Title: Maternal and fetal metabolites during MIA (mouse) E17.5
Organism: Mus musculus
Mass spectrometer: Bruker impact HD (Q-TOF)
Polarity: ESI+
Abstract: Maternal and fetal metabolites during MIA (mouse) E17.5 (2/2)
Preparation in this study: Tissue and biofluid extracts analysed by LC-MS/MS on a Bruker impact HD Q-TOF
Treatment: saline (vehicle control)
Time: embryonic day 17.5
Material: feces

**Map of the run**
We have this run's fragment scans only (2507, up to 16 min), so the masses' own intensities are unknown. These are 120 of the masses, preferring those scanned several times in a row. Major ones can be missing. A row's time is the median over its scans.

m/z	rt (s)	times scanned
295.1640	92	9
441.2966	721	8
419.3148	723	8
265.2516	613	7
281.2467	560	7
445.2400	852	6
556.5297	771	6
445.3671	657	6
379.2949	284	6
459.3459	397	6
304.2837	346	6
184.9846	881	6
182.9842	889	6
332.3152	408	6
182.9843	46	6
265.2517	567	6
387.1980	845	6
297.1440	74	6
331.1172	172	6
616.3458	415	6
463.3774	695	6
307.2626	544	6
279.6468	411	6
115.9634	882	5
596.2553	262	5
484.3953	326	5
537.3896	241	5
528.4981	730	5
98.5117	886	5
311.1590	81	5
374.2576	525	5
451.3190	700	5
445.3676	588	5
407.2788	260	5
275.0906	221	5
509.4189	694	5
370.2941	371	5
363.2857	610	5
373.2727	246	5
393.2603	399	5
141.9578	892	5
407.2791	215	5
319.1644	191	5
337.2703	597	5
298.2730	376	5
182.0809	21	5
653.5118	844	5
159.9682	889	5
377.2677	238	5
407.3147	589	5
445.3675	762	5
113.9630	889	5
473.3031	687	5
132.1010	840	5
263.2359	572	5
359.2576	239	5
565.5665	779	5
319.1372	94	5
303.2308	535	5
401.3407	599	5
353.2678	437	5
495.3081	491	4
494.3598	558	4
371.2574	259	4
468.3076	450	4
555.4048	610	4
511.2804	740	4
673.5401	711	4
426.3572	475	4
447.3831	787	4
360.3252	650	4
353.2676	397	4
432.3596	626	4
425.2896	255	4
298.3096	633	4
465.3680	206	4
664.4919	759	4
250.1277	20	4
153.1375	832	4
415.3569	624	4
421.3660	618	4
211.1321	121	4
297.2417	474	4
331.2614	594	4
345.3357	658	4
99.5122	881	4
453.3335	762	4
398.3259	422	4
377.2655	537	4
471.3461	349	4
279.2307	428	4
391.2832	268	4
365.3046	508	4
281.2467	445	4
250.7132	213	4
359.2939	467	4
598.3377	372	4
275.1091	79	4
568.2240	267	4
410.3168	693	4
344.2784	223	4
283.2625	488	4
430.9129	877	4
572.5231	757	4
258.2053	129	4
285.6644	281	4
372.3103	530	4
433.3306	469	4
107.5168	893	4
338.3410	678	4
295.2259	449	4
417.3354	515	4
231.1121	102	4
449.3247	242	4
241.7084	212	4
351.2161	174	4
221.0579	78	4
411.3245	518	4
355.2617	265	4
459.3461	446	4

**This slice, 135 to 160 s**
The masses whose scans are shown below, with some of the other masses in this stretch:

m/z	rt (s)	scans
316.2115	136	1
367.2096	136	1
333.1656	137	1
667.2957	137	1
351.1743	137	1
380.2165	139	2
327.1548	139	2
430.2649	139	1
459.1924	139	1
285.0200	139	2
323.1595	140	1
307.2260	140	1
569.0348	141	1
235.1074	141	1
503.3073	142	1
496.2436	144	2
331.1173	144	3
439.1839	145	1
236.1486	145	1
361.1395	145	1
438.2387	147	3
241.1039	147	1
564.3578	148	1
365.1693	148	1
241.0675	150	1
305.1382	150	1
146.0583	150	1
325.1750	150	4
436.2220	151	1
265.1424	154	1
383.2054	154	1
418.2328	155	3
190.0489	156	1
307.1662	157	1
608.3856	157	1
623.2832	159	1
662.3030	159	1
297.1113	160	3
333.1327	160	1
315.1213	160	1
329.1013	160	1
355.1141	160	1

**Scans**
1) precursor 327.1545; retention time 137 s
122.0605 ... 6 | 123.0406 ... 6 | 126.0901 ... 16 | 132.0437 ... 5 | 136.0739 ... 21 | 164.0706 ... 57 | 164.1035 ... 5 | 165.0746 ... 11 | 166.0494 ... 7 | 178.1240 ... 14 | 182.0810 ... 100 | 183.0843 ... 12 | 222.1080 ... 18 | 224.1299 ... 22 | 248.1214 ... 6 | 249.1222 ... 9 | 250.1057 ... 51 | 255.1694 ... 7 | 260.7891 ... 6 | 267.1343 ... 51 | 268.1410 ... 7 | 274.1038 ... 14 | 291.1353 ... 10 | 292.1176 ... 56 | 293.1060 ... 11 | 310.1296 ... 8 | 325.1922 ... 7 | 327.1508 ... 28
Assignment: Ion formula C15H23N2O6+; adduct and structure open. Confidence 0.99.
Peak assignments:
327.1508 C15H23N2O6+ (precursor)
292.1176 C15H18NO5+
255.1694 C13H23N2O3+
250.1057 C13H16NO4+
249.1222 C13H17N2O3+
182.0810 C9H12NO3+
166.0494 C8H8NO3+
164.0706 C9H10NO2+
132.0437 C8H6NO+
126.0901 C7H12NO+
123.0406 C2H7N2O4+
122.0605 C7H8NO+

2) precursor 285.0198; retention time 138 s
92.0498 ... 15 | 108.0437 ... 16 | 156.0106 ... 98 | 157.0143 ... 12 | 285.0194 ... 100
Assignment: Tentatively Sulfachloropyridazine, Nc1ccc(S(=O)(=O)Nc2ccc(Cl)nn2)cc1 (C10H9ClN4O2S, [M+H]+). Confidence 0.59.
Peak assignments:
285.0194 C10H10ClN4O2S+ (precursor)
156.0106 C6H6NO2S+
108.0437 C6H6NO+
92.0498 C6H6N+
Chance of each structure for C10H9ClN4O2S [M+H]+:
Sulfachloropyridazine, Nc1ccc(S(=O)(=O)Nc2ccc(Cl)nn2)cc1 (59%)
Sulfaclozine, Nc1ccc(S(=O)(=O)Nc2cncc(Cl)n2)cc1 (4%)
none of these (37%)

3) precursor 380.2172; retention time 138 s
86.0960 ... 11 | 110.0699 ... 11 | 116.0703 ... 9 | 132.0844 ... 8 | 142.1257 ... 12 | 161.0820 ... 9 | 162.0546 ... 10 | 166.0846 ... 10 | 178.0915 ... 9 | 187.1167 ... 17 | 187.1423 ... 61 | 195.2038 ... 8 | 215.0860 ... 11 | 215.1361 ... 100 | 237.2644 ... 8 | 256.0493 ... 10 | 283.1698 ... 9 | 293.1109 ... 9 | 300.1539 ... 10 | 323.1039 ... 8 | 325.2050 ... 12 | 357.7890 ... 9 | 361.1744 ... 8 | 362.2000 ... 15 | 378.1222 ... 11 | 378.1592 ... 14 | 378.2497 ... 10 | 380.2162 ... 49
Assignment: Best ion formula, uncertain: C19H30N3O5+. Some main peaks are unassigned, so the spectrum may be mixed.

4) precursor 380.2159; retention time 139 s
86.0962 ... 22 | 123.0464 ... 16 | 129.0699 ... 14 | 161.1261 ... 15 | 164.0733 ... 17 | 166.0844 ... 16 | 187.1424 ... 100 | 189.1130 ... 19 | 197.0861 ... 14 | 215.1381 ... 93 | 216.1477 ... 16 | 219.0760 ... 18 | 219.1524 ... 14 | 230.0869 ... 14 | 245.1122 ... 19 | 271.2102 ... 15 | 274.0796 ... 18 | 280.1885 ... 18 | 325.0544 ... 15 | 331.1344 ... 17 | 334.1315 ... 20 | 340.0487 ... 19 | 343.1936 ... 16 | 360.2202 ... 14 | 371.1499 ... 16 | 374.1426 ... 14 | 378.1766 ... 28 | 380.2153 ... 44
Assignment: By mass alone: 129.0699 C10H9+, 86.0962 C5H12N+. Formula: undetermined. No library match.

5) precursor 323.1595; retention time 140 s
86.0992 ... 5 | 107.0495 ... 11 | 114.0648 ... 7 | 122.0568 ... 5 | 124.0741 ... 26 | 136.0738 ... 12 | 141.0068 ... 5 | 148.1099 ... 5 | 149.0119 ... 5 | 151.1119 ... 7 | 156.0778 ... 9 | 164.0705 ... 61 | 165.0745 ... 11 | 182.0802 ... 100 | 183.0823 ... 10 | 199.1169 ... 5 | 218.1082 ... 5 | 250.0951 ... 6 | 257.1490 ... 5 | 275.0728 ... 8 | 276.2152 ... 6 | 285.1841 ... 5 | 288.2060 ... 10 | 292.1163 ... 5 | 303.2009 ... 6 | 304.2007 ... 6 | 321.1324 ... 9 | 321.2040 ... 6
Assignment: Likely formula C16H22N2O5 ([M+H]+, ion C16H23N2O5+). Confidence 0.83.
Peak assignments:
292.1163 C15H18NO5+
257.1490 C12H21N2O4+
182.0802 C9H12NO3+
164.0705 C9H10NO2+
151.1119 C10H15O+
107.0495 C7H7O+
Chance of each structure for C16H22N2O5 [M+H]+:
CC(C)(C)NC(=O)COC(=O)CN1C(=O)C2CC=CCC2C1=O (9%)
CCC(C)NC(=O)COC(=O)CN1C(=O)C2CC=CCC2C1=O (6%)
none of these (85%)

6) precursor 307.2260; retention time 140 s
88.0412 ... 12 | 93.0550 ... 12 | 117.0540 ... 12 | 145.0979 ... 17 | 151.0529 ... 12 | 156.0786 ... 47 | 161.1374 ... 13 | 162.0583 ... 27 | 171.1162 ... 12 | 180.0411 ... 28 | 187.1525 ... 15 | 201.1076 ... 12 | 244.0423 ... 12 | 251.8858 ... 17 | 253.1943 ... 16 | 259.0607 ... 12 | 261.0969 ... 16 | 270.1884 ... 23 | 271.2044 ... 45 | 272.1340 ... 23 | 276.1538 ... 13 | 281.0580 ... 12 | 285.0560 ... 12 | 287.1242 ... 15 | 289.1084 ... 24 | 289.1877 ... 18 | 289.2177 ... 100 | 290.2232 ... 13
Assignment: Ion formula C19H31O3+; adduct and structure open.

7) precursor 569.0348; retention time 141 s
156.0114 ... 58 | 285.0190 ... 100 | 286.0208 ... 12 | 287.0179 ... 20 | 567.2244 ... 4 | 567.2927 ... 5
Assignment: Appears at about the same time as scan 2, and the two masses fit one molecule, C10H9ClN4O2S, as [M+H]+ there and [2M+H]+ here. The ion is then C20H19Cl2N8O4S2+.
Peak assignments:
156.0114 C6H6NO2S+

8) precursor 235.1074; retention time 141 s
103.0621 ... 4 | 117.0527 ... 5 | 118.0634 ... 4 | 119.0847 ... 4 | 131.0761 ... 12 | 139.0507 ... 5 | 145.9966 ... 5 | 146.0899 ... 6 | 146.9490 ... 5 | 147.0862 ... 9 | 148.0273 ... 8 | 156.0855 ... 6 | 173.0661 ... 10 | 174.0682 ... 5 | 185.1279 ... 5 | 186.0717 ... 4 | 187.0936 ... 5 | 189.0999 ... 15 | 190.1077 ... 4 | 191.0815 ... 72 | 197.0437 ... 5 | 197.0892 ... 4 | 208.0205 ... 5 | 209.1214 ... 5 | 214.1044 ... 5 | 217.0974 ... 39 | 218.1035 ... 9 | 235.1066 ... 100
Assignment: Likely formula C12H14N2O3 ([M+H]+, ion C12H15N2O3+). Confidence 0.83.
Peak assignments:
235.1066 C12H15N2O3+ (precursor)
217.0974 C12H13N2O2+
191.0815 C10H11N2O2+
119.0847 C9H11+

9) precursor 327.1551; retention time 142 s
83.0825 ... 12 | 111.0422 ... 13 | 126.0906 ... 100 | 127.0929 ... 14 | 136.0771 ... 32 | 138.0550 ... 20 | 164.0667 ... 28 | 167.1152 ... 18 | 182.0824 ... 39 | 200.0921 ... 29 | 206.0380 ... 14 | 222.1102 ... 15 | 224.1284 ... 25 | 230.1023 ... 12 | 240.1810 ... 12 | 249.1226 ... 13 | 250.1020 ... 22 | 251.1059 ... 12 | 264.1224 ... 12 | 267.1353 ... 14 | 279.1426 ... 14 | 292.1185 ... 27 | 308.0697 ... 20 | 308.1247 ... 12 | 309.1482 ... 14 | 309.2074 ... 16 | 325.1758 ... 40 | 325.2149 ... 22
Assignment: Ion formula C15H23N2O6+; adduct and structure open. This scan alone may not settle the call.

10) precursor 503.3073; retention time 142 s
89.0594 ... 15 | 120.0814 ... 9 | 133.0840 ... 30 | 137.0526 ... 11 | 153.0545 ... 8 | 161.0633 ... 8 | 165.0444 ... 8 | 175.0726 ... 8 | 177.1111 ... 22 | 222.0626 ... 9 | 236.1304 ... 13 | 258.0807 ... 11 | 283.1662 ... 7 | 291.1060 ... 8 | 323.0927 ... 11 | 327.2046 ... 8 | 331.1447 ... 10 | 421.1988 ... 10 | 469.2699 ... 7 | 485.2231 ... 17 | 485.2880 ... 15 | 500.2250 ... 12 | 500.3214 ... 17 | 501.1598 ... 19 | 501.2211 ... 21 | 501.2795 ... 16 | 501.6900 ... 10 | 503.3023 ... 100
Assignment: By mass alone: 153.0545 C8H9O3+, 89.0594 C4H9O2+. Formula: undetermined. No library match.

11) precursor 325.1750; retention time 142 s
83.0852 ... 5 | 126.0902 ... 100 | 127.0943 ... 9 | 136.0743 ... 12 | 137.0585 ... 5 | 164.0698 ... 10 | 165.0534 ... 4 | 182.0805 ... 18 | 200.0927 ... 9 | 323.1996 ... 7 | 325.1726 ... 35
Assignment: Best ion formula, uncertain: C16H25N2O5+. The call may need more than this one scan. Confidence 0.62.
Peak assignments:
325.1726 C16H25N2O5+ (precursor)
182.0805 C9H12NO3+
165.0534 C9H9O3+
164.0698 C9H10NO2+
137.0585 C8H9O2+
136.0743 C8H10NO+
126.0902 C7H12NO+
83.0852 C6H11+

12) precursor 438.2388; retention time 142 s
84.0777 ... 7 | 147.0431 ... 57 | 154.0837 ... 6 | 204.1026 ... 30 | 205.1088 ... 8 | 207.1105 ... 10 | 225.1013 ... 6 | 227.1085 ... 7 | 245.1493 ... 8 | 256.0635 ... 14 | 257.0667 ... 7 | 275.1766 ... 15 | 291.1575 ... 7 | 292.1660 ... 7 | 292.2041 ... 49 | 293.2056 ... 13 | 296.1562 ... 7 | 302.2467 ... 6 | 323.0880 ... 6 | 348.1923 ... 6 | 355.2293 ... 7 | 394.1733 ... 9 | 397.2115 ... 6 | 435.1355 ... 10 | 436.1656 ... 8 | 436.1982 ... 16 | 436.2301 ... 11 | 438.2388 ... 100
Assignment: Tentatively Dicoumaroyl Spermidine, O=C(C=Cc1ccc(O)cc1)NCCCCNCCCNC(=O)C=Cc1ccc(O)cc1 (C25H31N3O4, [M+H]+).

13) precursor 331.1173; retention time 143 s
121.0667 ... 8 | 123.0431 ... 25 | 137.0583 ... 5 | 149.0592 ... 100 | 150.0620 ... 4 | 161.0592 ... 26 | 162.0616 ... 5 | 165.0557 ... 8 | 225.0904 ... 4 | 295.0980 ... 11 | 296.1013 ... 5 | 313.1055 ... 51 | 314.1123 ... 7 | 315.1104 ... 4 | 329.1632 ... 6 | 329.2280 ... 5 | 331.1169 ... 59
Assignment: Best ion formula, uncertain: C18H19O6+. This scan alone may not settle the call. Confidence 0.82.
Peak assignments:
331.1169 C18H19O6+ (precursor)
313.1055 C18H17O5+
225.0904 C15H13O2+
161.0592 C10H9O2+
149.0592 C9H9O2+
137.0583 C8H9O2+
123.0431 C7H7O2+

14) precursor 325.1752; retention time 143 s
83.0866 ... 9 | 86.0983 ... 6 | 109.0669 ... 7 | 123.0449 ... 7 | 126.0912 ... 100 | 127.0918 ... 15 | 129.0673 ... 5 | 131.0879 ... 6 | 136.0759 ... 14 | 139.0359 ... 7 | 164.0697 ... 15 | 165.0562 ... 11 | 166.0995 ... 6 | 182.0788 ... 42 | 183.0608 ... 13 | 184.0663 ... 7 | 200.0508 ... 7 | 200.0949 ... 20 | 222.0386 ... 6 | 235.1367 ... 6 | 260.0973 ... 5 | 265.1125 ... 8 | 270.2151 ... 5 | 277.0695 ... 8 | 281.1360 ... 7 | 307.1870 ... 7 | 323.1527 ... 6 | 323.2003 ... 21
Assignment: Best ion formula, uncertain: C16H25N2O5+. The call may need more than this one scan. Confidence 0.59.
Peak assignments:
281.1360 C15H21O5+
165.0562 C12H7N+•
164.0697 C9H10NO2+
136.0759 C8H10NO+
126.0912 C7H12NO+

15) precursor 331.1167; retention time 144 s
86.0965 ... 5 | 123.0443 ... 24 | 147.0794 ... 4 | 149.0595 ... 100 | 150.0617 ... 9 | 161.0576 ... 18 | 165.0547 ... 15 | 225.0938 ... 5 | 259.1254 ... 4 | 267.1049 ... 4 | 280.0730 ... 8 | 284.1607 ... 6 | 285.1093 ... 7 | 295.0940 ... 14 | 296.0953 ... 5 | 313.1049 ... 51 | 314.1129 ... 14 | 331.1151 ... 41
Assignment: Likely formula C18H18O6 ([M+H]+, ion C18H19O6+). Confidence 0.94.
Peak assignments:
331.1151 C18H19O6+ (precursor)
314.1129 C18H18O5+•
313.1049 C18H17O5+
295.0940 C18H15O4+
165.0547 C9H9O3+
149.0595 C9H9O2+
147.0794 C10H11O+
123.0443 C7H7O2+
Chance of each structure for C18H18O6 [M+H]+:
3,4-bis[(3,4-dihydroxyphenyl)methyl]oxolan-2-one, O=C1OCC(Cc2ccc(O)c(O)c2)C1Cc1ccc(O)c(O)c1 (13%)
O=C1OCC(Cc2cc(O)cc(O)c2)C1Cc1cc(O)cc(O)c1 (in silico) (6%)
none of these (81%)

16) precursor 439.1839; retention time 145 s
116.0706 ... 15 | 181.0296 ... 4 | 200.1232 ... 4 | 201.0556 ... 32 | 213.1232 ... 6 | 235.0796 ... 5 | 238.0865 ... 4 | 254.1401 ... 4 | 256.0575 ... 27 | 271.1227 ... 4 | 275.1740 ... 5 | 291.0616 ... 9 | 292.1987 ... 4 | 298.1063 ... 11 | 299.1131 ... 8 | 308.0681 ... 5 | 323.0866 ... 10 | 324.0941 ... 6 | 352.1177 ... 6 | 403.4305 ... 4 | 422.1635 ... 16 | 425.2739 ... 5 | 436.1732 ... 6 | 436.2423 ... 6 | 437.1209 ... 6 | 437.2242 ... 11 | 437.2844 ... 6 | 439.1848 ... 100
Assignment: By mass alone: 116.0706 C5H10NO2+. Formula: undetermined. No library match.

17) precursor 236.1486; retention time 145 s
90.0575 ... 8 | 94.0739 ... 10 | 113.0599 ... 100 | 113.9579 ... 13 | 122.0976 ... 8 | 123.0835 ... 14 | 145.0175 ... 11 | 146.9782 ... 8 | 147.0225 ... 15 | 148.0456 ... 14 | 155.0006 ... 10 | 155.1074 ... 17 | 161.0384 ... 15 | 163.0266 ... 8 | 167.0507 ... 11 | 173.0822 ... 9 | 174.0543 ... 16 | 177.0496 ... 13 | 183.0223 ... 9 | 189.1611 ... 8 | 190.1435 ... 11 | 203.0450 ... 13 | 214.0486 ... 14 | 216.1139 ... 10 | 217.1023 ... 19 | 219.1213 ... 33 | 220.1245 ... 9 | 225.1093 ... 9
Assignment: Ion formula C10H22NO5+; adduct and structure open.

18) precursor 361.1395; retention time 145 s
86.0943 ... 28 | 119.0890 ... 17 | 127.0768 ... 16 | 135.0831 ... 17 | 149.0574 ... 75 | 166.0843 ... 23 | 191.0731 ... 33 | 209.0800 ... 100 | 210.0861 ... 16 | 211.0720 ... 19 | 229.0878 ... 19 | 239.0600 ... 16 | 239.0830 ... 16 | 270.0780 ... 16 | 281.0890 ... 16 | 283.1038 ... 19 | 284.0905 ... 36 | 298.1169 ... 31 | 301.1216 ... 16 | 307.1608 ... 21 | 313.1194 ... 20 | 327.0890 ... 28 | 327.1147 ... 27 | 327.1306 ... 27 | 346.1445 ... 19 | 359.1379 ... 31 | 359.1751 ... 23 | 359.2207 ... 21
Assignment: Best ion formula, uncertain: C18H21N2O6+. This scan alone may not settle the call.

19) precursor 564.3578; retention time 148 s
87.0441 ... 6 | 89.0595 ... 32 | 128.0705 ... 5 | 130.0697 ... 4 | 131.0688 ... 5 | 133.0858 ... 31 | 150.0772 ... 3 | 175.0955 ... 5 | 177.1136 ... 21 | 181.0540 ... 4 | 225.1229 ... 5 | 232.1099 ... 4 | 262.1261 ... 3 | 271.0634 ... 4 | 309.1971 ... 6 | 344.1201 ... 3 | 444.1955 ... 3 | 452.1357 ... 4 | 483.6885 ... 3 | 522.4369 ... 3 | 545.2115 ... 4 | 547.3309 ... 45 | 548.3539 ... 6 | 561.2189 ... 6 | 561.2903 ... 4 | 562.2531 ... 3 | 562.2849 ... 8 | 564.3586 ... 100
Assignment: Ion formula C24H54NO13+; adduct and structure open. Confidence 0.99. Class: Organooxygen compounds.
Peak assignments:
564.3586 C24H54NO13+ (precursor)
547.3309 C24H51O13+
177.1136 C11H15NO+•
175.0955 C8H15O4+
133.0858 C6H13O3+
131.0688 C6H11O3+
89.0595 C4H9O2+
87.0441 C4H7O2+

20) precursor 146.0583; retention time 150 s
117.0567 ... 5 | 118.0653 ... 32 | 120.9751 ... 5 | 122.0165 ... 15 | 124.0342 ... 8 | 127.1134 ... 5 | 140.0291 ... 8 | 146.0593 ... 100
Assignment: Ion formula C9H8NO+; adduct and structure open.

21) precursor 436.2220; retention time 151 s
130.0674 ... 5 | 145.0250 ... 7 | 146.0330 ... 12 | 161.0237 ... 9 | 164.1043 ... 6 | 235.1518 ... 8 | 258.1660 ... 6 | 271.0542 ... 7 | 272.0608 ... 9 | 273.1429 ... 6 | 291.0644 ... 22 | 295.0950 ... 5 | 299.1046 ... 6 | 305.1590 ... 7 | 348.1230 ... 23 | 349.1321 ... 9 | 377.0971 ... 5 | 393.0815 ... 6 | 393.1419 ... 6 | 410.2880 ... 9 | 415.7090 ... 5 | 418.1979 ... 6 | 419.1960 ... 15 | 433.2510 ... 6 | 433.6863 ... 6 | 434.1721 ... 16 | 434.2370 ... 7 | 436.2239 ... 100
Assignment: Best ion formula, uncertain: C25H30N3O4+.

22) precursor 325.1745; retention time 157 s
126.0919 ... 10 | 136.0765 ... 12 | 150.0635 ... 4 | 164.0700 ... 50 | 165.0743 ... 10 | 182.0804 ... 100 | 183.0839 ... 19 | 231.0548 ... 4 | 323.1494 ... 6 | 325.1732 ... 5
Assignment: Best ion formula, uncertain: C16H25N2O5+. Another ion of the same compound would help confirm this. Confidence 0.60.
Peak assignments:
325.1732 C16H25N2O5+ (precursor)
182.0804 C9H12NO3+
164.0700 C9H10NO2+

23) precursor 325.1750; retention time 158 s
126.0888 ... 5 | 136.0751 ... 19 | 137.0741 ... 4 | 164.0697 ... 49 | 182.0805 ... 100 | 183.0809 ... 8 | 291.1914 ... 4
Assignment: Best ion formula, uncertain: C16H25N2O5+. Another ion of the same compound would help confirm this. Confidence 0.74.
Peak assignments:
182.0805 C9H12NO3+
164.0697 C9H10NO2+
136.0751 C8H10NO+

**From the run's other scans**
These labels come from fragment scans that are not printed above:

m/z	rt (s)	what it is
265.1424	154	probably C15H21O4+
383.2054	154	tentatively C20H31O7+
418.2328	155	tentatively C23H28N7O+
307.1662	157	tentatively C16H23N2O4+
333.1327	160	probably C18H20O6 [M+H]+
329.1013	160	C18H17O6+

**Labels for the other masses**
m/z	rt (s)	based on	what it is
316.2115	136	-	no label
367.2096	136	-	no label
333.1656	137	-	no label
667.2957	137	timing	probably [2M+Na]+ of the molecule that gives 323.1595 (C16H22N2O5)
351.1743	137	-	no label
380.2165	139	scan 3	tentatively C19H30N3O5+ (the spectrum may be mixed)
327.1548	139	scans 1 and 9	C15H23N2O6+
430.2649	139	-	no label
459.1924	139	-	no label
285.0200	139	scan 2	tentatively Sulfachloropyridazine, C10H9ClN4O2S [M+H]+, often an added standard
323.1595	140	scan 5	probably C16H22N2O5 [M+H]+
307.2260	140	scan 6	probably C19H31O3+
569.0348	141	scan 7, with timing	probably [2M+H]+ of the molecule that gives 285.0200 (tentatively Sulfachloropyridazine), often an added standard
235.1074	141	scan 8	probably C12H14N2O3 [M+H]+
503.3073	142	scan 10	no label
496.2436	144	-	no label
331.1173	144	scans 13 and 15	probably C18H18O6 [M+H]+
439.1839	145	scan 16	no label
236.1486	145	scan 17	probably C10H22NO5+
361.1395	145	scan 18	tentatively C18H21N2O6+
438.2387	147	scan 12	tentatively Dicoumaroyl Spermidine, C25H31N3O4 [M+H]+
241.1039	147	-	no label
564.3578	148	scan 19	C24H54NO13+
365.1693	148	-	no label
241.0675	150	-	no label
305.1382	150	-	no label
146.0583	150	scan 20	probably C9H8NO+
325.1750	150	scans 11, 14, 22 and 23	tentatively C16H25N2O5+
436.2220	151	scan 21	tentatively C25H30N3O4+
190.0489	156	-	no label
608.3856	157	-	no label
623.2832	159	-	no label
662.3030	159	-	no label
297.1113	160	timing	probably [M+H-2H2O]+ of the molecule that gives 333.1327 (C18H20O6)
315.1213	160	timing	probably [M+H-H2O]+ of the molecule that gives 333.1327 (C18H20O6)
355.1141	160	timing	probably [M+Na]+ of the molecule that gives 333.1327 (C18H20O6)

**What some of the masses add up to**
- At 139 s, 2 masses probably come from one molecule, tentatively Sulfachloropyridazine (C10H9ClN4O2S), often an added standard: 285.0200 [M+H]+ and 569.0348 [2M+H]+.
- At 140 s, 2 masses probably come from one molecule, C16H22N2O5: 323.1595 [M+H]+ and 667.2957 [2M+Na]+.
- At 160 s, 4 masses probably come from one molecule, C18H20O6: 333.1327 [M+H]+, 355.1141 [M+Na]+, 315.1213 [M+H-H2O]+ and 297.1113 [M+H-2H2O]+.